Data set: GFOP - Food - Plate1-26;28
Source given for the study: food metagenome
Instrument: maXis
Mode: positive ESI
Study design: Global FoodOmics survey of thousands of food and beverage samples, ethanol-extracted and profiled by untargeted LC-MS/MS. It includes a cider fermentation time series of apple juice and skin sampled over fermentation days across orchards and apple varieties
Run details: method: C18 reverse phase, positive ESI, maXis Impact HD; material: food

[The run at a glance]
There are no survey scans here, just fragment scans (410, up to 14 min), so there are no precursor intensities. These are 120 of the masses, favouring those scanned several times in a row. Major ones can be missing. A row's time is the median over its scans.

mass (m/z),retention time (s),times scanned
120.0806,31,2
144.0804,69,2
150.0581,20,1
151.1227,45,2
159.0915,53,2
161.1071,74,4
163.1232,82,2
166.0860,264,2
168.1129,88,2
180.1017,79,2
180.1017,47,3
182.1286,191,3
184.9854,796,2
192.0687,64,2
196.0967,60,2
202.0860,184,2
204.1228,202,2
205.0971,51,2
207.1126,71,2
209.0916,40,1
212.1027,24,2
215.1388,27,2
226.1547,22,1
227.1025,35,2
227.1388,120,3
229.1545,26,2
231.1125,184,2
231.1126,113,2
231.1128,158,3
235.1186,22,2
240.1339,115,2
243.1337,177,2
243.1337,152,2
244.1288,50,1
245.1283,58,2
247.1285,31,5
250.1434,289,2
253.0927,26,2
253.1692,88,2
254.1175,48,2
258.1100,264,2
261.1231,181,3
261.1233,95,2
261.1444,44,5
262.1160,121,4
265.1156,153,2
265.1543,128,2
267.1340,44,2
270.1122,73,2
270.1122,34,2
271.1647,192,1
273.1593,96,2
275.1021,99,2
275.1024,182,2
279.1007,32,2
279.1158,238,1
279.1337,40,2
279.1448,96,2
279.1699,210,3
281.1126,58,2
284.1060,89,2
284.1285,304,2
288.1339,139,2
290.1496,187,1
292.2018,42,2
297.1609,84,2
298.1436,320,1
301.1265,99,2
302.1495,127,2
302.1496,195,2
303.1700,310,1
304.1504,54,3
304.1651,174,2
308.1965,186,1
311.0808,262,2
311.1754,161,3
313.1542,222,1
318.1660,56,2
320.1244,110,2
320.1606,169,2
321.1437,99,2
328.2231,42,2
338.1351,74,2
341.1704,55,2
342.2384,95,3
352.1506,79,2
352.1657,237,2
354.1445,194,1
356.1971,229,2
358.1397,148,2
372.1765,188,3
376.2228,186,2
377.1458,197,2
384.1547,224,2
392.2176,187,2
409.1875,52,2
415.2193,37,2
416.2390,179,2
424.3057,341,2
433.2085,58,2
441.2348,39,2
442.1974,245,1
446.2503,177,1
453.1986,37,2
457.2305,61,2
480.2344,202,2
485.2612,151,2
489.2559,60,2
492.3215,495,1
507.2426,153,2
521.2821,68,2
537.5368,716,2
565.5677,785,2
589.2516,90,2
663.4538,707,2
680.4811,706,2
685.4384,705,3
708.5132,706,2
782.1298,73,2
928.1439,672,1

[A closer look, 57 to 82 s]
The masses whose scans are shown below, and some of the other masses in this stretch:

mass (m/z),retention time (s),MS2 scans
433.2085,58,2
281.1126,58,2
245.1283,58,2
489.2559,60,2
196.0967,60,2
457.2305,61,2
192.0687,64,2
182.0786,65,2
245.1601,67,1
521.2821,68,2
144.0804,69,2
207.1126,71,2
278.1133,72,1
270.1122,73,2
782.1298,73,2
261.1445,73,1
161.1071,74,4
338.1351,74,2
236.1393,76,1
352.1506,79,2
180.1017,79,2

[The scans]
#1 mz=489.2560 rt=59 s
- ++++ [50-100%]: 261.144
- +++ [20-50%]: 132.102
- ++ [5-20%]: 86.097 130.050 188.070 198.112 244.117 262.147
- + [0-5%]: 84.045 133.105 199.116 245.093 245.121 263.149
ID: Small ions: 132.102 C6H14NO2+, 130.050 C5H8NO3+. Tentative formulas, best first: C24H38N2NaO7+ 0.09. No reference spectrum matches.

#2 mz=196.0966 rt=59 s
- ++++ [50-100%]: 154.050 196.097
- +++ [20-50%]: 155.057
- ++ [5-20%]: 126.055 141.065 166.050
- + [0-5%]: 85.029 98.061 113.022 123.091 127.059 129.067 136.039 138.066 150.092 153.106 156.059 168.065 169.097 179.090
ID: C10H14NO3+; most likely C10H13NO3 as [M+H]+. No structure assigned.
Fragment ions: 98.061 C5H8NO+ (C5H6O2 lost); 126.055 C6H8NO2+ (C4H6O lost); 136.039 C7H6NO2+ (C3H8O lost); 154.050 C7H8NO3+ (C3H6 lost); 155.057 C7H9NO3+•; 166.050 C8H8NO3+ (C2H6 lost); 168.065 C8H10NO3+ (C2H4 lost); 196.097 C10H14NO3+ precursor

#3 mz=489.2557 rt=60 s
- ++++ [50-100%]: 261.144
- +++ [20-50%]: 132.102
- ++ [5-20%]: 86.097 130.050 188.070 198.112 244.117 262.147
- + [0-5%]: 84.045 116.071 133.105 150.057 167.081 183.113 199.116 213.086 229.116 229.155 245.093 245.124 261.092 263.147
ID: Small ions: 132.102 C6H14NO2+, 130.050 C5H8NO3+. Formula: undetermined. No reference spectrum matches.

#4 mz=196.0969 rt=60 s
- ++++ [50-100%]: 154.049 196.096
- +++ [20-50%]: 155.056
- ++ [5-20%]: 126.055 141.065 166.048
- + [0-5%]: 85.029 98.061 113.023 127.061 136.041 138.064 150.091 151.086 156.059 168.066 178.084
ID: Ion formula probably C10H14NO3+. Another ion of the same compound would help confirm this.
Fragment ions: 113.023 C5H5O3+ (C5H9N lost); 126.055 C6H8NO2+ (C4H6O lost); 154.049 C7H8NO3+ (C3H6 lost); 196.096 C10H14NO3+ precursor

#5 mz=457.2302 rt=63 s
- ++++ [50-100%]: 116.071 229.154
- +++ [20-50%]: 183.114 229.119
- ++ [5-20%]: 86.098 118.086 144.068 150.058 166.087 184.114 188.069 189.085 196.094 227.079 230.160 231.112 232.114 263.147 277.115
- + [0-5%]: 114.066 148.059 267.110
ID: Small ions: 118.086 C5H12NO2+, 116.071 C5H10NO2+. Formula: undetermined. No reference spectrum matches.

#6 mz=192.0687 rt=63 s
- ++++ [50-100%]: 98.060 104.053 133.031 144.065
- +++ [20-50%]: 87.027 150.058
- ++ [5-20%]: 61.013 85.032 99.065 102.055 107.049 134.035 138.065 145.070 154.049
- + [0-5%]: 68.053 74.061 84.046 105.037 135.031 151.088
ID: Likely N-acetyl-dl-methionine, CSCCC(NC(C)=O)C(=O)O (C7H13NO3S, [M+H]+). Likely class: Carboxylic acids and derivatives.
Fragment ions: 87.027 C4H7S+; 98.060 C5H8NO+ (C2H6O2S lost); 102.055 C4H8NO2+ (C3H6OS lost); 104.053 C4H10NS+ (C3H4O3 lost); 105.037 C4H9OS+ (C3H5NO2 lost); 107.049 C7H7O+; 133.031 C5H9O2S+ (C2H5NO lost); 144.065 C6H10NO3+ (CH4S lost); 150.058 C5H12NO2S+ (C2H2O lost)
Possible structures for C7H13NO3S [M+H]+ (probability): 0.87 N-acetyl-dl-methionine, CSCCC(NC(C)=O)C(=O)O; 0.13 something else

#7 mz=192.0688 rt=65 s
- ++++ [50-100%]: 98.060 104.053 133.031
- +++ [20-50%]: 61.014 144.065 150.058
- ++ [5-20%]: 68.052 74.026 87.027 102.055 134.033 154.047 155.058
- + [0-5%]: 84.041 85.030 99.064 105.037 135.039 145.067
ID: Likely N-acetyl-dl-methionine, CSCCC(NC(C)=O)C(=O)O (C7H13NO3S, [M+H]+). Likely class: Carboxylic acids and derivatives.
Fragment ions: 87.027 C4H7S+; 98.060 C5H8NO+ (C2H6O2S lost); 102.055 C4H8NO2+ (C3H6OS lost); 104.053 C4H10NS+ (C3H4O3 lost); 105.037 C4H9OS+ (C3H5NO2 lost); 133.031 C5H9O2S+ (C2H5NO lost); 144.065 C6H10NO3+ (CH4S lost); 150.058 C5H12NO2S+ (C2H2O lost)
Possible structures for C7H13NO3S [M+H]+ (probability): 0.87 N-acetyl-dl-methionine, CSCCC(NC(C)=O)C(=O)O; 0.13 something else

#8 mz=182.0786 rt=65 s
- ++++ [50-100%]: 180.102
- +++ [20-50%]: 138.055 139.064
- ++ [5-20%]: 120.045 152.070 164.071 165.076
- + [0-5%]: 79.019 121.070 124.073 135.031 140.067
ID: Small ions: 138.055 C7H8NO2+. Formula: undetermined. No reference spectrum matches.

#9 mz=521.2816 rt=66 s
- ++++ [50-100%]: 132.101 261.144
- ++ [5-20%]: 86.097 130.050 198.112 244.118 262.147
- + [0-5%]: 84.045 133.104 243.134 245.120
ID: The ion is C22H41N4O10+. Likely class: Carboxylic acids and derivatives.
Fragment ions: 86.097 C5H12N+; 130.050 C5H8NO3+; 132.101 C6H14NO2+; 198.112 C10H16NO3+; 244.118 C11H18NO5+; 261.144 C11H21N2O5+

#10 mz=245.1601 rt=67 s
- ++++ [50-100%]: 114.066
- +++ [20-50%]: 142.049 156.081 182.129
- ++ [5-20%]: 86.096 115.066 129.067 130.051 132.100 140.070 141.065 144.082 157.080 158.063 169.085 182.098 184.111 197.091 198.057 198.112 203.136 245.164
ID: Ion formula probably C10H21N4O3+. Likely class: Carboxylic acids and derivatives.
Fragment ions: 86.096 C5H12N+; 114.066 C4H8N3O+; 130.051 C5H8NO3+; 141.065 C6H9N2O2+; 142.049 C6H8NO3+; 182.129 C9H16N3O+ (CH5NO2 lost)

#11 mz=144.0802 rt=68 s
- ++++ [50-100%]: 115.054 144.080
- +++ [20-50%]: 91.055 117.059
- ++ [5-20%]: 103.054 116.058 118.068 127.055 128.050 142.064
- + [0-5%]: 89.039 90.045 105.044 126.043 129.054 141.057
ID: The ion is C10H10N+. Likely class: Indoles and derivatives.
Fragment ions: 89.039 C7H5+ (C3H5N lost); 91.055 C7H7+ (C3H3N lost); 103.054 C8H7+ (C2H3N lost); 115.054 C9H7+ (CH3N lost); 127.055 C10H7+ (NH3 lost); 128.050 C9H6N+ (CH4 lost); 144.080 C10H10N+ precursor

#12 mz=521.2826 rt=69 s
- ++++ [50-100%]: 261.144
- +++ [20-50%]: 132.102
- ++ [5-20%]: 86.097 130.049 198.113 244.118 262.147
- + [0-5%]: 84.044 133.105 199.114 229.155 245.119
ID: The ion is C22H41N4O10+. Likely class: Carboxylic acids and derivatives.
Fragment ions: 86.097 C5H12N+; 130.049 C5H8NO3+; 132.102 C6H14NO2+; 198.113 C10H16NO3+; 244.118 C11H18NO5+; 261.144 C11H21N2O5+

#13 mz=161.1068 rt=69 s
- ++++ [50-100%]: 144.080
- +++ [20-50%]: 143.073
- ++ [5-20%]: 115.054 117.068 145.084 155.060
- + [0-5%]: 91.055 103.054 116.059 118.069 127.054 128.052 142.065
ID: C10H13N2+; most likely C10H12N2 as [M+H]+. No structure assigned. Likely class: Indoles and derivatives.
Fragment ions: 91.055 C7H7+ (C3H6N2 lost); 115.054 C9H7+ (CH6N2 lost); 143.073 C10H9N+•; 144.080 C10H10N+ (NH3 lost)
Possible structures for C10H12N2 [M+H]+ (probability): 0.42 Tryptamine, NCCc1c[nH]c2ccccc12; 0.58 something else

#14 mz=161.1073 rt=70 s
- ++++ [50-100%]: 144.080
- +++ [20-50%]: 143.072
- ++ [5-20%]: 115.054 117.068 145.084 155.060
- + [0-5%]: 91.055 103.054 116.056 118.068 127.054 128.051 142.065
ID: C10H13N2+; most likely C10H12N2 as [M+H]+. No structure assigned. Likely class: Indoles and derivatives.
Fragment ions: 115.054 C9H7+ (CH6N2 lost); 143.072 C10H9N+•; 144.080 C10H10N+ (NH3 lost)
Possible structures for C10H12N2 [M+H]+ (probability): 0.42 Tryptamine, NCCc1c[nH]c2ccccc12; 0.58 something else

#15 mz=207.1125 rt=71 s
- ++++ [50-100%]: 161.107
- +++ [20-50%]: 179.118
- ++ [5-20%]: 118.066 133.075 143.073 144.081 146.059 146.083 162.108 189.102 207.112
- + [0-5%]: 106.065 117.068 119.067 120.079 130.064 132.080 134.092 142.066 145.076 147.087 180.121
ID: The ion is C11H15N2O2+.
Fragment ions: 118.066 C8H8N+ (C3H7NO2 lost); 133.075 C8H9N2+ (C3H6O2 lost); 144.081 C10H10N+ (CH5NO2 lost); 146.059 C9H8NO+ (C2H7NO lost); 146.083 C9H10N2+•; 161.107 C10H13N2+ (CH2O2 lost); 179.118 C10H15N2O+ (CO lost); 189.102 C11H13N2O+ (H2O lost); 207.112 C11H15N2O2+ precursor

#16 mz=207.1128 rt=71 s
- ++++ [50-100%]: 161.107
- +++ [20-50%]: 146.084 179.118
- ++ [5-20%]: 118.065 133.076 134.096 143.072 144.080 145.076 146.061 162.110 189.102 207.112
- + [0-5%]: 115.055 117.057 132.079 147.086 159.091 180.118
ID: The ion is C11H15N2O2+.
Fragment ions: 118.065 C8H8N+ (C3H7NO2 lost); 133.076 C8H9N2+ (C3H6O2 lost); 134.096 C9H12N+ (C2H3NO2 lost); 144.080 C10H10N+ (CH5NO2 lost); 145.076 C9H9N2+ (C2H6O2 lost); 146.061 C9H8NO+ (C2H7NO lost); 146.084 C9H10N2+•; 161.107 C10H13N2+ (CH2O2 lost); 179.118 C10H15N2O+ (CO lost); 189.102 C11H13N2O+ (H2O lost); 207.112 C11H15N2O2+ precursor

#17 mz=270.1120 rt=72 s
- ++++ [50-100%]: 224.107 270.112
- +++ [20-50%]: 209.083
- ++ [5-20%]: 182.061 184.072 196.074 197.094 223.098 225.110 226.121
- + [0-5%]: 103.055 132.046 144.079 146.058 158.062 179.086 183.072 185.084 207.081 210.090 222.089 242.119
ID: Neutral losses: CH2O2 to 224.107. Tentative formulas, best first: C16H16NO3+ 0.89. If right, neutral C16H15NO3, [M+H]+. Assuming C16H16NO3+: fragment formulas: 224.107 C15H14NO+, 179.086 C14H11+, 103.055 C8H7+. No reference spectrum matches.

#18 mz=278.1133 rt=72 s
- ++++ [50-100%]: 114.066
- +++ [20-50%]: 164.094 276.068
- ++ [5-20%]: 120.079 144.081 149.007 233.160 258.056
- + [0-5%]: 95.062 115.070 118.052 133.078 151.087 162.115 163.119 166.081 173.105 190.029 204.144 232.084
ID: Ion formula probably C13H16N3O4+. This spectrum alone may not be enough to confirm it.
Fragment ions: 114.066 C4H8N3O+; 144.081 C10H10N+; 164.094 C9H12N2O+•

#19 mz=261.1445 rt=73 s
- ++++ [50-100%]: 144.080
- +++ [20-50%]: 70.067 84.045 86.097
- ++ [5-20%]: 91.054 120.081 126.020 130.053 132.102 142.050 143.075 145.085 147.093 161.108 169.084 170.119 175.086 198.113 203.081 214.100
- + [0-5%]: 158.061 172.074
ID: C11H21N2O5+; most likely C11H20N2O5 as [M+H]+. No structure assigned. Likely class: Carboxylic acids and derivatives.
Fragment ions: 84.045 C4H6NO+; 91.054 C7H7+; 120.081 C8H10N+; 130.053 C8H6N2+•; 132.102 C6H14NO2+; 142.050 C6H8NO3+; 144.080 C10H10N+; 161.108 C10H13N2+; 175.086 C10H11N2O+; 198.113 C10H16NO3+ (CH5NO2 lost)
Possible structures for C11H20N2O5 [M+H]+ (probability): 0.34 gamma-Glu-Ile, CCC(C)C(NC(=O)CCC(N)C(=O)O)C(=O)O; 0.11 gamma-Glutamylleucine, CC(C)CC(NC(=O)CCC(N)C(=O)O)C(=O)O; 0.08 2-[[(4S)-4-amino-4-carboxybutanoyl]amino]hexanoic acid, CCCCC(NC(=O)CCC(N)C(=O)O)C(=O)O; 0.05 Glu-Leu, CC(C)CC(NC(=O)C(N)CCC(=O)O)C(=O)O; 0.42 something else

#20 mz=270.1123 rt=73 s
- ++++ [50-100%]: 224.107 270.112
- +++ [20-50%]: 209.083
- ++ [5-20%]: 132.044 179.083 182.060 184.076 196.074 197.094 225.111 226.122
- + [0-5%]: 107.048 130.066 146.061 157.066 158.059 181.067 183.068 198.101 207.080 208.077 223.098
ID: C16H16NO3+; most likely C16H15NO3 as [M+H]+. No structure assigned.
Fragment ions: 132.044 C8H6NO+; 146.061 C9H8NO+; 157.066 C11H9O+; 158.059 C10H8NO+; 182.060 C12H8NO+ (C4H8O2 lost); 184.076 C12H10NO+ (C4H6O2 lost); 207.080 C15H11O+ (CH5NO2 lost); 209.083 C14H11NO+•; 224.107 C15H14NO+ (CH2O2 lost); 226.122 C15H16NO+ (CO2 lost); 270.112 C16H16NO3+ precursor

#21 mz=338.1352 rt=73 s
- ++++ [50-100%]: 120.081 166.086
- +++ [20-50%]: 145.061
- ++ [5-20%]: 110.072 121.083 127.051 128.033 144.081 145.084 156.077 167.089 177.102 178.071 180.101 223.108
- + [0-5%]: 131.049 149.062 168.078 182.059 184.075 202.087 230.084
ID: Likely Asp-Gly-Phe, NC(CC(=O)O)C(=O)NCC(=O)NC(Cc1ccccc1)C(=O)O or a close isomer (C15H19N3O6, [M+H]+).
Fragment ions: 110.072 C5H8N3+; 120.081 C8H10N+; 128.033 C5H6NO3+; 144.081 C10H10N+; 145.061 C5H9N2O3+; 156.077 C6H10N3O2+; 166.086 C9H12NO2+; 177.102 C10H13N2O+; 178.071 C6H12NO5+; 180.101 C10H14NO2+; 223.108 C11H15N2O3+

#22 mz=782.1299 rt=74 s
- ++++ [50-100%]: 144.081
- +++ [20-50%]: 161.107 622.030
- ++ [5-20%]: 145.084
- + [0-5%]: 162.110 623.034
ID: Small ions: 161.107 C10H13N2+, 144.081 C10H10N+. Formula: undetermined. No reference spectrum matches.

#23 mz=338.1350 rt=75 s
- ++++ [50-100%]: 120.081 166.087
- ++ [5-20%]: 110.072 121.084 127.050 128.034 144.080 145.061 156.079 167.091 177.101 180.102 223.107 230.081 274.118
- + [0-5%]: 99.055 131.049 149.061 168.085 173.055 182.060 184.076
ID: Likely Asp-Gly-Phe, NC(CC(=O)O)C(=O)NCC(=O)NC(Cc1ccccc1)C(=O)O or a close isomer (C15H19N3O6, [M+H]+).
Fragment ions: 110.072 C5H8N3+; 120.081 C8H10N+; 127.050 C5H7N2O2+; 128.034 C5H6NO3+; 145.061 C5H9N2O3+; 166.087 C9H12NO2+; 173.055 C6H9N2O4+; 177.101 C10H13N2O+; 180.102 C10H14NO2+; 182.060 C12H8NO+; 223.107 C11H15N2O3+; 230.081 C13H12NO3+; 274.118 C14H16N3O3+ (CH2O2 + H2O lost)

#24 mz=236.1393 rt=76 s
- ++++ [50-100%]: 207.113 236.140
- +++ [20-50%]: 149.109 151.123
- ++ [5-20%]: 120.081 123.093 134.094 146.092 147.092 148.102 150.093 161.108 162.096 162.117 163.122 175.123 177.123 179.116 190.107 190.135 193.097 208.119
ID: C12H18N3O2+; most likely C12H17N3O2 as [M+H]+. No structure assigned.
Fragment ions: 120.081 C8H10N+; 146.092 C5H12N3O2+ (C7H6 lost); 147.092 C9H11N2+ (C3H7NO2 lost); 151.123 C9H15N2+ (C3H3NO2 lost); 161.108 C10H13N2+ (C2H5NO2 lost); 163.122 C10H15N2+ (C2H3NO2 lost); 175.123 C11H15N2+ (CH3NO2 lost); 193.097 C10H13N2O2+ (C2H5N lost); 207.113 C11H15N2O2+ (CH3N lost); 236.140 C12H18N3O2+ precursor

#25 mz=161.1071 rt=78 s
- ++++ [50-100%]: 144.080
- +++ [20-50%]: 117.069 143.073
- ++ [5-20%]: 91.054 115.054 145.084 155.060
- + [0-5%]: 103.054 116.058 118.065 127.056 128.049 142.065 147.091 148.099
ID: The ion is C10H13N2+. Likely class: Indoles and derivatives.
Fragment ions: 91.054 C7H7+ (C3H6N2 lost); 103.054 C8H7+ (C2H6N2 lost); 115.054 C9H7+ (CH6N2 lost); 143.073 C10H9N+•; 144.080 C10H10N+ (NH3 lost); 147.091 C9H11N2+ (CH2 lost)

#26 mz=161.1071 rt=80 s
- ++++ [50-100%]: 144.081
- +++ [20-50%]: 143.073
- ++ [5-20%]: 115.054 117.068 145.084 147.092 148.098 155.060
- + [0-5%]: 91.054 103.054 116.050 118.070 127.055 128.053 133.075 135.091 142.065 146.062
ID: Likely Tryptamine, NCCc1c[nH]c2ccccc12 (C10H12N2, [M+H]+). Likely class: Indoles and derivatives.
Fragment ions: 115.054 C9H7+ (CH6N2 lost); 143.073 C10H9N+•; 144.081 C10H10N+ (NH3 lost); 147.092 C9H11N2+ (CH2 lost)
Possible structures for C10H12N2 [M+H]+ (probability): 0.82 Tryptamine, NCCc1c[nH]c2ccccc12; 0.18 something else

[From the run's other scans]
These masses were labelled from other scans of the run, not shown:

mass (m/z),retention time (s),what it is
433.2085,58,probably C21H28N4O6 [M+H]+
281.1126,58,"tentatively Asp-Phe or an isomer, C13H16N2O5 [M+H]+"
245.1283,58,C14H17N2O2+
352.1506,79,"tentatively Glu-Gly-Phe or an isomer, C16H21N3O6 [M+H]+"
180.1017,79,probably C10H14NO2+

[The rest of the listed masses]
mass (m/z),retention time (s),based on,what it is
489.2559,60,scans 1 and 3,no label
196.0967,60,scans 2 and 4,probably C10H13NO3 [M+H]+
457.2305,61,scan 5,no label
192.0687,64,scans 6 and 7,"likely N-acetyl-dl-methionine, C7H13NO3S [M+H]+"
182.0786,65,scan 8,no label
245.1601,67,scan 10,tentatively C10H21N4O3+
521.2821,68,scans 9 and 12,C22H41N4O10+
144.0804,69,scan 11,C10H10N+
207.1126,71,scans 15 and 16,C11H15N2O2+
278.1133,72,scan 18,tentatively C13H16N3O4+
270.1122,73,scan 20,probably C16H15NO3 [M+H]+
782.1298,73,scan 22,no label
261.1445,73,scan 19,probably C11H20N2O5 [M+H]+
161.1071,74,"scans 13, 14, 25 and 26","likely Tryptamine, C10H12N2 [M+H]+"
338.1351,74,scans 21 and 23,"likely Asp-Gly-Phe or an isomer, C15H19N3O6 [M+H]+"
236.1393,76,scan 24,probably C12H17N3O2 [M+H]+